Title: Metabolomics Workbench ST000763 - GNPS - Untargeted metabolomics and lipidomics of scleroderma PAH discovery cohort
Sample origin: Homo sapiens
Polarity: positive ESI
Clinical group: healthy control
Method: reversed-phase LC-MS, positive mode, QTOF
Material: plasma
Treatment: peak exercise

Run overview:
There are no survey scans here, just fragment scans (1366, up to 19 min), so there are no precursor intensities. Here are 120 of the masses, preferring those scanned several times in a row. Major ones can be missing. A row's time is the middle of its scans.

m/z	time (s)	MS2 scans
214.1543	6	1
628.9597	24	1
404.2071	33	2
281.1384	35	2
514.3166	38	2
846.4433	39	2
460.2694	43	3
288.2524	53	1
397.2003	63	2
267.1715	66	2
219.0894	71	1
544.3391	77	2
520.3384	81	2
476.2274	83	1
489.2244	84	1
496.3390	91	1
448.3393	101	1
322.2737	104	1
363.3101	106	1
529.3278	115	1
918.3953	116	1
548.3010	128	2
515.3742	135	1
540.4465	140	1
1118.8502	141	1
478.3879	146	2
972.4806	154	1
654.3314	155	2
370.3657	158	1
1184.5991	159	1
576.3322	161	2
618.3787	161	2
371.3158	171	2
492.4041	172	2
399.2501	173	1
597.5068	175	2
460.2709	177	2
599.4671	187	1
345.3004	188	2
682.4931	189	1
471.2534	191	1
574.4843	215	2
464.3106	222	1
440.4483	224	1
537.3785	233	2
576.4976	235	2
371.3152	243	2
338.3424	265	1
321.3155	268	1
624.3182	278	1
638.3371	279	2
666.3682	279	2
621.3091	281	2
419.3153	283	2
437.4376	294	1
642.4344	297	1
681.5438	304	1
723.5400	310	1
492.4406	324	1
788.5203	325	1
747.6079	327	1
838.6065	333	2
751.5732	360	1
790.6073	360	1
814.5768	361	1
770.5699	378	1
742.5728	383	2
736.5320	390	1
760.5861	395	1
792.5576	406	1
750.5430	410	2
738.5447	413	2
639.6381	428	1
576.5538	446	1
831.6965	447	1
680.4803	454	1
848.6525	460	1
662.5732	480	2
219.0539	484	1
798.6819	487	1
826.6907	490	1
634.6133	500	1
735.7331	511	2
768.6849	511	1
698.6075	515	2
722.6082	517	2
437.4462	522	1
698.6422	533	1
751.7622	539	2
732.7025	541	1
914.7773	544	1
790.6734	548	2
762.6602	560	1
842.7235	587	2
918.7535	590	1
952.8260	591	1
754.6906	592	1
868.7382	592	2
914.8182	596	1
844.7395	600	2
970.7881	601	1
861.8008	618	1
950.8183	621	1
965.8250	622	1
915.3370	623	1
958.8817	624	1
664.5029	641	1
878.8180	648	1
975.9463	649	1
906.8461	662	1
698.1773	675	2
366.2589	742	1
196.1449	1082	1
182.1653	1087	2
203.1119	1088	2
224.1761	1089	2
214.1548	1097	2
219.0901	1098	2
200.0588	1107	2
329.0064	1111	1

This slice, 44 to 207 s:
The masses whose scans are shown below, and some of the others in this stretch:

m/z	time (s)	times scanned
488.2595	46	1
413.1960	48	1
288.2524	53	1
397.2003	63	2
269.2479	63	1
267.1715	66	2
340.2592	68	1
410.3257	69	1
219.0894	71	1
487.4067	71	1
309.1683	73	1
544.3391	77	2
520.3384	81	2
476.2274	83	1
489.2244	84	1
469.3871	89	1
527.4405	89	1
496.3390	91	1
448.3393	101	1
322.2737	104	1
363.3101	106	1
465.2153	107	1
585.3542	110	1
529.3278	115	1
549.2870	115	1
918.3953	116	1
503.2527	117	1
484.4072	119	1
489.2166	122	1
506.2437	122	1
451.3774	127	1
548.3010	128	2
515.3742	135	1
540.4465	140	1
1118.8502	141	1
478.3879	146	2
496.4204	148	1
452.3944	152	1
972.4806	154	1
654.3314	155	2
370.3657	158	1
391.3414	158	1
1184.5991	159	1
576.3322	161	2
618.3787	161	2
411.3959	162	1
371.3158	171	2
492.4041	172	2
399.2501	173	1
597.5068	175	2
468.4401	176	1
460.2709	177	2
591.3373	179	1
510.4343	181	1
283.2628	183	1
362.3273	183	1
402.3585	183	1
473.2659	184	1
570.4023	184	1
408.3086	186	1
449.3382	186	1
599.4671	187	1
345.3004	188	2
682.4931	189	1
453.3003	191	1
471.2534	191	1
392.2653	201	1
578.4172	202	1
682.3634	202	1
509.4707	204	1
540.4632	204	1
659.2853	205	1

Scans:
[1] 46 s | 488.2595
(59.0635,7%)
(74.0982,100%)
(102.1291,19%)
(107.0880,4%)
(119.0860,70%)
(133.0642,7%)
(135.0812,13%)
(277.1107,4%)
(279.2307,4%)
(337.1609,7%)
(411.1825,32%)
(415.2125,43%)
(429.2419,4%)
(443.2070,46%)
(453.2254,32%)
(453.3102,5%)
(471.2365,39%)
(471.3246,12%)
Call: Low-mass fragments fit 135.0812 C9H11O+, 119.0860 C9H11+.

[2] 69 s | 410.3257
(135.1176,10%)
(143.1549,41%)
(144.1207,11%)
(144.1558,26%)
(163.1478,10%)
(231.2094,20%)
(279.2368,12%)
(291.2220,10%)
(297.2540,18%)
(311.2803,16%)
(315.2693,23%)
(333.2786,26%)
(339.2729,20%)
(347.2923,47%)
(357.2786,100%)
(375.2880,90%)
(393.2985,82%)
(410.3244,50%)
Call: The ion is C24H44NO4+.
Fragment ions:
  135.1176 = C10H15+
  163.1478 = C12H19+
  315.2693 = C22H35O+
  333.2786 = C22H37O2+
  357.2786 = C24H37O2+
  375.2880 = C24H39O3+
  393.2985 = C24H41O4+
  410.3244 = precursor

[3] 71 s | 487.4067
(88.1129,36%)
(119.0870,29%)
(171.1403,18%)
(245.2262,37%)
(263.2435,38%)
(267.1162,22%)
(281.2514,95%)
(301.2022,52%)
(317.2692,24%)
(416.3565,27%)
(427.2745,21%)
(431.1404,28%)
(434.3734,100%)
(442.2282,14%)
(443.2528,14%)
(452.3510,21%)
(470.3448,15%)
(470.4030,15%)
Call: Low-mass fragments fit 88.1129 C5H14N+.

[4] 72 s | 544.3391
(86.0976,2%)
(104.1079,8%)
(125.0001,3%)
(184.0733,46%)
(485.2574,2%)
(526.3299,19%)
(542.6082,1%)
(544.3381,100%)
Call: Level 3: LPC 20:4 | C28H50NO7P | [M+H]+. Double-bond position and branching are not determined.
Fragment ions:
  104.1079 = C5H14NO+
  125.0001 = C2H6O4P+
  184.0733 = C5H15NO4P+
  526.3299 = C28H49NO6P+
  544.3381 = precursor

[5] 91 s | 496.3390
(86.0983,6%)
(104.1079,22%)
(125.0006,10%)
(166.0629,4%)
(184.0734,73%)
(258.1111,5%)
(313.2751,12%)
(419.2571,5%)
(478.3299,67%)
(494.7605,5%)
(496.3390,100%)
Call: [M+H]+ of LPC 16:0, C24H50NO7P (rule-based lipid annotation).
Fragment ions:
  104.1079 = C5H14NO+
  125.0006 = C2H6O4P+
  166.0629 = C5H13NO3P+
  184.0734 = C5H15NO4P+
  313.2751 = C19H37O3+
  419.2571 = C21H40O6P+
  478.3299 = C24H49NO6P+
  496.3390 = precursor

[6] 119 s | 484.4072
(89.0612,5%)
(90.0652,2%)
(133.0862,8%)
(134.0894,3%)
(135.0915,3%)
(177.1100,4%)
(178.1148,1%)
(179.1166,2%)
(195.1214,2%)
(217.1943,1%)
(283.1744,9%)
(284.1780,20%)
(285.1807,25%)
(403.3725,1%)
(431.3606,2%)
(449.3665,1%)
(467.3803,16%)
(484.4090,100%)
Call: Mass differences fit NH3 to 467.3803. Low-mass fragments fit 135.0915 C8H11N2+, 133.0862 C6H13O3+.

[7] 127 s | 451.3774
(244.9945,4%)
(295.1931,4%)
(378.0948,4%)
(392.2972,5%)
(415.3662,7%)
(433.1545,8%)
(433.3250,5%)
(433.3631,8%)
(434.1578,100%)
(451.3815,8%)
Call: Best ion formula, uncertain: C28H51O4+. This ion alone may not settle the call. Much of the strong signal is not assigned to this ion.

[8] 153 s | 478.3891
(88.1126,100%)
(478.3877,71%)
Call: The ion is C29H52NO4+. Likely class: Steroids and steroid derivatives.
Fragment ions:
  88.1126 = C5H14N+
  478.3877 = precursor

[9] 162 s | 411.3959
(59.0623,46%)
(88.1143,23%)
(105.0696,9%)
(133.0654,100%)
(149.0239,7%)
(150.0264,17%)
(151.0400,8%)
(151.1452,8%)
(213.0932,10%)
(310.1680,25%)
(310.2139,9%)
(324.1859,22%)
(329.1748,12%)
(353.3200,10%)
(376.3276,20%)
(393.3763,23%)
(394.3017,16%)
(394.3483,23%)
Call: Low-mass fragments fit 105.0696 C8H9+.

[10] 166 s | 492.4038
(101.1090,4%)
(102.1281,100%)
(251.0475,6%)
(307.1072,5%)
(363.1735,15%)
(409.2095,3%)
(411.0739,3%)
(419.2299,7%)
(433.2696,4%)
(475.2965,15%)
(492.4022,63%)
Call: The ion is C28H55NNaO4+. This ion alone may not settle the call.
Fragment ions:
  102.1281 = C6H16N+
  492.4022 = precursor

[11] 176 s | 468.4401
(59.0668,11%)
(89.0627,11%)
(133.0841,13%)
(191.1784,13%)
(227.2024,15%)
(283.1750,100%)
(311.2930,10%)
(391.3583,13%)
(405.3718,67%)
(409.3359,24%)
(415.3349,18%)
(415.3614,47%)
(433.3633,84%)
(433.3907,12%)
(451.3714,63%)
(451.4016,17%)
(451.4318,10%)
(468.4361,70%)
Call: No annotation.

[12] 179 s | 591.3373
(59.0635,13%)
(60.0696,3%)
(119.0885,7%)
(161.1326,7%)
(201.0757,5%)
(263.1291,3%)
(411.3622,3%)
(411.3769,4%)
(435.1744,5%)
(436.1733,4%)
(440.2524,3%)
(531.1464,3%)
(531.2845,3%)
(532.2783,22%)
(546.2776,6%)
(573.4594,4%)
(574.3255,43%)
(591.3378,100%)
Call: Mass differences fit C2H7N to 546.2776. Low-mass fragments fit 161.1326 C12H17+.

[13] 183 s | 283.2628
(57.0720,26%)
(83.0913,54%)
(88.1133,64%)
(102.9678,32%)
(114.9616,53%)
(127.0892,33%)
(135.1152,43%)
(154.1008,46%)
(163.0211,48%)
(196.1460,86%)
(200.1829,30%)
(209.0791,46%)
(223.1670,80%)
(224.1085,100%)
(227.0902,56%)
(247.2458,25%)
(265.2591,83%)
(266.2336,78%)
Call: No confident match or formula.

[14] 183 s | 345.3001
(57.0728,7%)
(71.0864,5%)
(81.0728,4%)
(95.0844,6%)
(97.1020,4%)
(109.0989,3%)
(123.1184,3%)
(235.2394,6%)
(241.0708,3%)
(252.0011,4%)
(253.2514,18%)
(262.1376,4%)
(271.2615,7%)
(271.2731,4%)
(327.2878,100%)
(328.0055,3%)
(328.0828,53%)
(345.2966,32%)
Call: Likely formula C20H40O4 ([M+H]+, ion C20H41O4+). Likely class: Glycerolipids. A better scan would help confirm this.
Fragment ions:
  71.0864 = C5H11+
  97.1020 = C7H13+
  253.2514 = C17H33O+
  327.2878 = C20H39O3+
  345.2966 = precursor

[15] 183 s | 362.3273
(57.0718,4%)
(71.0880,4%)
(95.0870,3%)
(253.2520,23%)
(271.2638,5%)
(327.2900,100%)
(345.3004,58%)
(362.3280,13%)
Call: Elutes with scan 14, and together they fit one molecule, C20H40O4, as [M+H]+ there and [M+NH4]+ here. Likely the lipid MG 17:0 (C20H40O4, [M+NH4]+).
Fragment ions:
  253.2520 = C17H33O+
  271.2638 = C17H35O2+
  327.2900 = C20H39O3+
  345.3004 = C20H41O4+
  362.3280 = precursor

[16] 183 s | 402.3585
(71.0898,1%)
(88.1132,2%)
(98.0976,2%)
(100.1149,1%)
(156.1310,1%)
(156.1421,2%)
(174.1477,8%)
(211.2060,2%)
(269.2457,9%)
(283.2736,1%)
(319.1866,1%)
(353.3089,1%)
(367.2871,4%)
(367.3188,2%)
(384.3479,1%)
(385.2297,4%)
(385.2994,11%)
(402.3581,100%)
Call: Best ion formula, uncertain: C23H48NO4+. A better scan would help confirm this.

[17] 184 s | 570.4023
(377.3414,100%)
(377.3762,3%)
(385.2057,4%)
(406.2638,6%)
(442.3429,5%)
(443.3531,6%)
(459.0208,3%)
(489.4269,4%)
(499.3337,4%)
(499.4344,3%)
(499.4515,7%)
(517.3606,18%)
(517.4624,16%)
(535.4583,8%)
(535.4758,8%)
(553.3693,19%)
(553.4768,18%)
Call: [M+NH4]+ of C31H52O8; a weak lead is CCCCCCCCCCCCCCCCCCCc1cc(O)cc(OC2OC(C(=O)O)C(O)C(O)C2O)c1 or something close to it. A better scan would help confirm this.
Fragment ions:
  377.3414 = C25H45O2+
  443.3531 = C29H47O3+

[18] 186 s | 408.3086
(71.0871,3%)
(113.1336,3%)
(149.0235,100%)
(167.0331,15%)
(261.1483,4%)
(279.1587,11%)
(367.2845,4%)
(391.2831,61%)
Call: Likely formula C24H38O4 ([M+NH4]+, ion C24H42NO4+). Likely class: Benzene and substituted derivatives.
Fragment ions:
  149.0235 = C8H5O3+
  167.0331 = C8H7O4+
  279.1587 = C16H23O4+
  391.2831 = C24H39O4+

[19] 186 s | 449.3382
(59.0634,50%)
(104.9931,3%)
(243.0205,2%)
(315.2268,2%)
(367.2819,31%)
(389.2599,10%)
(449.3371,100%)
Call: The ion is C26H45N2O4+. This ion alone may not settle the call.

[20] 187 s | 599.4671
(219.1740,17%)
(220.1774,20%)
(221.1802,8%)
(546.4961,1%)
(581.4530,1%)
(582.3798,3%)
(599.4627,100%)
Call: Best ion formula, uncertain: C36H64NaO5+. This ion alone may not settle the call.

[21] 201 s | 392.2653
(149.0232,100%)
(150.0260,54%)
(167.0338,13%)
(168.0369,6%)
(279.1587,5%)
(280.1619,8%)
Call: Best ion formula, uncertain: C19H38NO7+. This spectrum alone may not be enough to confirm it.
Fragment ions:
  149.0232 = C8H5O3+
  167.0338 = C8H7O4+
  279.1587 = C16H23O4+

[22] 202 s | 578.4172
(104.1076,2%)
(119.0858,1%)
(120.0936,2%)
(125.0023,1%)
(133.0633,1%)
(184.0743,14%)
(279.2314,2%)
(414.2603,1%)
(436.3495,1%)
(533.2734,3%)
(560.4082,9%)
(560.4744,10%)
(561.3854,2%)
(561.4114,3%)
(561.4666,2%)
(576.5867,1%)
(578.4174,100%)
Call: lysophosphatidylcholine; LPC 22:1; C30H60NO7P; [M+H]+.
Fragment ions:
  104.1076 = C5H14NO+
  119.0858 = C9H11+
  184.0743 = C5H15NO4P+
  279.2314 = C18H31O2+
  414.2603 = C18H41NO7P+
  560.4082 = C30H59NO6P+
  578.4174 = precursor

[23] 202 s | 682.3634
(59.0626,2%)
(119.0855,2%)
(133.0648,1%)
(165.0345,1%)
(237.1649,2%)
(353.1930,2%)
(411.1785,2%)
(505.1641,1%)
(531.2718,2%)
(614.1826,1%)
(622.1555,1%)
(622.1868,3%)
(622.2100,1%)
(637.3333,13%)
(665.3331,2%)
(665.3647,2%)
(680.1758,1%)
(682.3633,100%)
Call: Low-mass fragments fit 119.0855 C9H11+.

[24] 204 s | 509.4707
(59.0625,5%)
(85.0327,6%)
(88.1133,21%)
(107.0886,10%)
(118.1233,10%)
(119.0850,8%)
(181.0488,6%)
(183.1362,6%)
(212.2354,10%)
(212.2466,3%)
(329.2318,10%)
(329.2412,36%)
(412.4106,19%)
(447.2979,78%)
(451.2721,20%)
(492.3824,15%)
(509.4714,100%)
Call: Low-mass fragments fit 119.0850 C9H11+, 118.1233 C6H16NO+.

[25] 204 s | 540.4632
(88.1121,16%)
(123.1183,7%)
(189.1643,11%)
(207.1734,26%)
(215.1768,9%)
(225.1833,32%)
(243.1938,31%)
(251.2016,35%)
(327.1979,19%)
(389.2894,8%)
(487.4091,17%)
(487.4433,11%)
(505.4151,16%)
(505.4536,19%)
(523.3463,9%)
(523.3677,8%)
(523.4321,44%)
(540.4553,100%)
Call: Low-mass fragments fit 88.1121 C5H14N+.

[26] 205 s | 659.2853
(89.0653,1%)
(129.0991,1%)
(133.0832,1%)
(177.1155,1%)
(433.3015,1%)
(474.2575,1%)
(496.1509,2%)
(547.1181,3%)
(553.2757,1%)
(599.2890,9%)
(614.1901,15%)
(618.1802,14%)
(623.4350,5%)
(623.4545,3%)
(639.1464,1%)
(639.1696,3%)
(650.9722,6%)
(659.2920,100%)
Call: Best ion formula, uncertain: C33H50NaO8P2+. This ion alone may not settle the call.

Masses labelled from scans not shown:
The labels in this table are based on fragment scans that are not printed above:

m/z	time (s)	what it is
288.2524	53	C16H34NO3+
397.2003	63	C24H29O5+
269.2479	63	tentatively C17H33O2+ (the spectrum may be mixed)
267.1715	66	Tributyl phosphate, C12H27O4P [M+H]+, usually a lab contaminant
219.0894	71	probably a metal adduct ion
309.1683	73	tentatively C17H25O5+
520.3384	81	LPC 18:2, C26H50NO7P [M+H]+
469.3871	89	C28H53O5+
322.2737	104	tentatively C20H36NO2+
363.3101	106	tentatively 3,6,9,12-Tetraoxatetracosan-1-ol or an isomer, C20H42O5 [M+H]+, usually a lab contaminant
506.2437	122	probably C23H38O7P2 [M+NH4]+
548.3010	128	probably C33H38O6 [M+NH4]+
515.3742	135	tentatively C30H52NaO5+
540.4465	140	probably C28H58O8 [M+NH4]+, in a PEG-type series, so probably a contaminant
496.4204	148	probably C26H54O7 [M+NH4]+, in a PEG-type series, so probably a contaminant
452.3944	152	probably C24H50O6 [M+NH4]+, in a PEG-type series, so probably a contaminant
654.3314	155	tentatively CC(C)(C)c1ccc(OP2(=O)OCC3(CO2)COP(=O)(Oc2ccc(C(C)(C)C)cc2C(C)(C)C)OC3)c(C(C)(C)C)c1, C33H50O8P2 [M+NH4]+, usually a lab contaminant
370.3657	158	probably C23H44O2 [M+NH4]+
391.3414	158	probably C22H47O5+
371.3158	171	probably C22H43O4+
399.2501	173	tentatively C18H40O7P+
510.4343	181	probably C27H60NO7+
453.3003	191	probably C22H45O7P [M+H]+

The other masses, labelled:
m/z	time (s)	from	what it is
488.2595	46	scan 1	unlabelled
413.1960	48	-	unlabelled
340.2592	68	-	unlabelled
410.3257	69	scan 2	C24H44NO4+
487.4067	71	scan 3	unlabelled
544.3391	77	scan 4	LPC 20:4, C28H50NO7P [M+H]+
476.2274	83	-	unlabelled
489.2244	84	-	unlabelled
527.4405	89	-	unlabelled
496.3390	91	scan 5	LPC 16:0, C24H50NO7P [M+H]+
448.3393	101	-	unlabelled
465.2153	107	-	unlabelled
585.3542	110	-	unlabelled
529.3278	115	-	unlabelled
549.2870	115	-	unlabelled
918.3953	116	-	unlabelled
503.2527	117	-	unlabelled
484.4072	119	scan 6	unlabelled
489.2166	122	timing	probably [M+H]+ of the molecule that gives 506.2437 (C23H38O7P2)
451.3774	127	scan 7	tentatively C28H51O4+ (the spectrum may be mixed)
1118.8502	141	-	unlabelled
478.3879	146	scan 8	C29H52NO4+
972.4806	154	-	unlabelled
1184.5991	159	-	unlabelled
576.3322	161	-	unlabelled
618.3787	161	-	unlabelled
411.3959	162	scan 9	unlabelled
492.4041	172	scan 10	probably C28H55NNaO4+
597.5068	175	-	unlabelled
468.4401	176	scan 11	unlabelled
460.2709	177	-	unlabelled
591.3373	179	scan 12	unlabelled
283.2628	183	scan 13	unlabelled
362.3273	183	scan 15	likely MG 17:0, C20H40O4 [M+NH4]+
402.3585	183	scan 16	tentatively C23H48NO4+
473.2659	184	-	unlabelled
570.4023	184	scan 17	tentatively CCCCCCCCCCCCCCCCCCCc1cc(O)cc(OC2OC(C(=O)O)C(O)C(O)C2O)c1 or an isomer, C31H52O8 [M+NH4]+
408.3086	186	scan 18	probably C24H38O4 [M+NH4]+
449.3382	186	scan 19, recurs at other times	probably C26H45N2O4+ (perhaps background, or a peak's tail)
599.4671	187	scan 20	tentatively C36H64NaO5+
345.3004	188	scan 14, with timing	probably [M+H]+ of the molecule that gives 362.3273 (likely MG 17:0)
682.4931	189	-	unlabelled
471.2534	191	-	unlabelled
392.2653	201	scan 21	tentatively C19H38NO7+
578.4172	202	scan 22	LPC 22:1, C30H60NO7P [M+H]+
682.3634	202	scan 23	unlabelled
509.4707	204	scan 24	unlabelled
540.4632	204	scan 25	unlabelled
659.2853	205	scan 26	tentatively C33H50NaO8P2+

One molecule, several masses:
- At 122 s, 2 masses probably come from one molecule, C23H38O7P2: 506.2437 [M+NH4]+ and 489.2166 [M+H]+.
- At 183 s, 2 masses probably come from one molecule, likely MG 17:0 (C20H40O4): 362.3273 [M+NH4]+ and 345.3004 [M+H]+.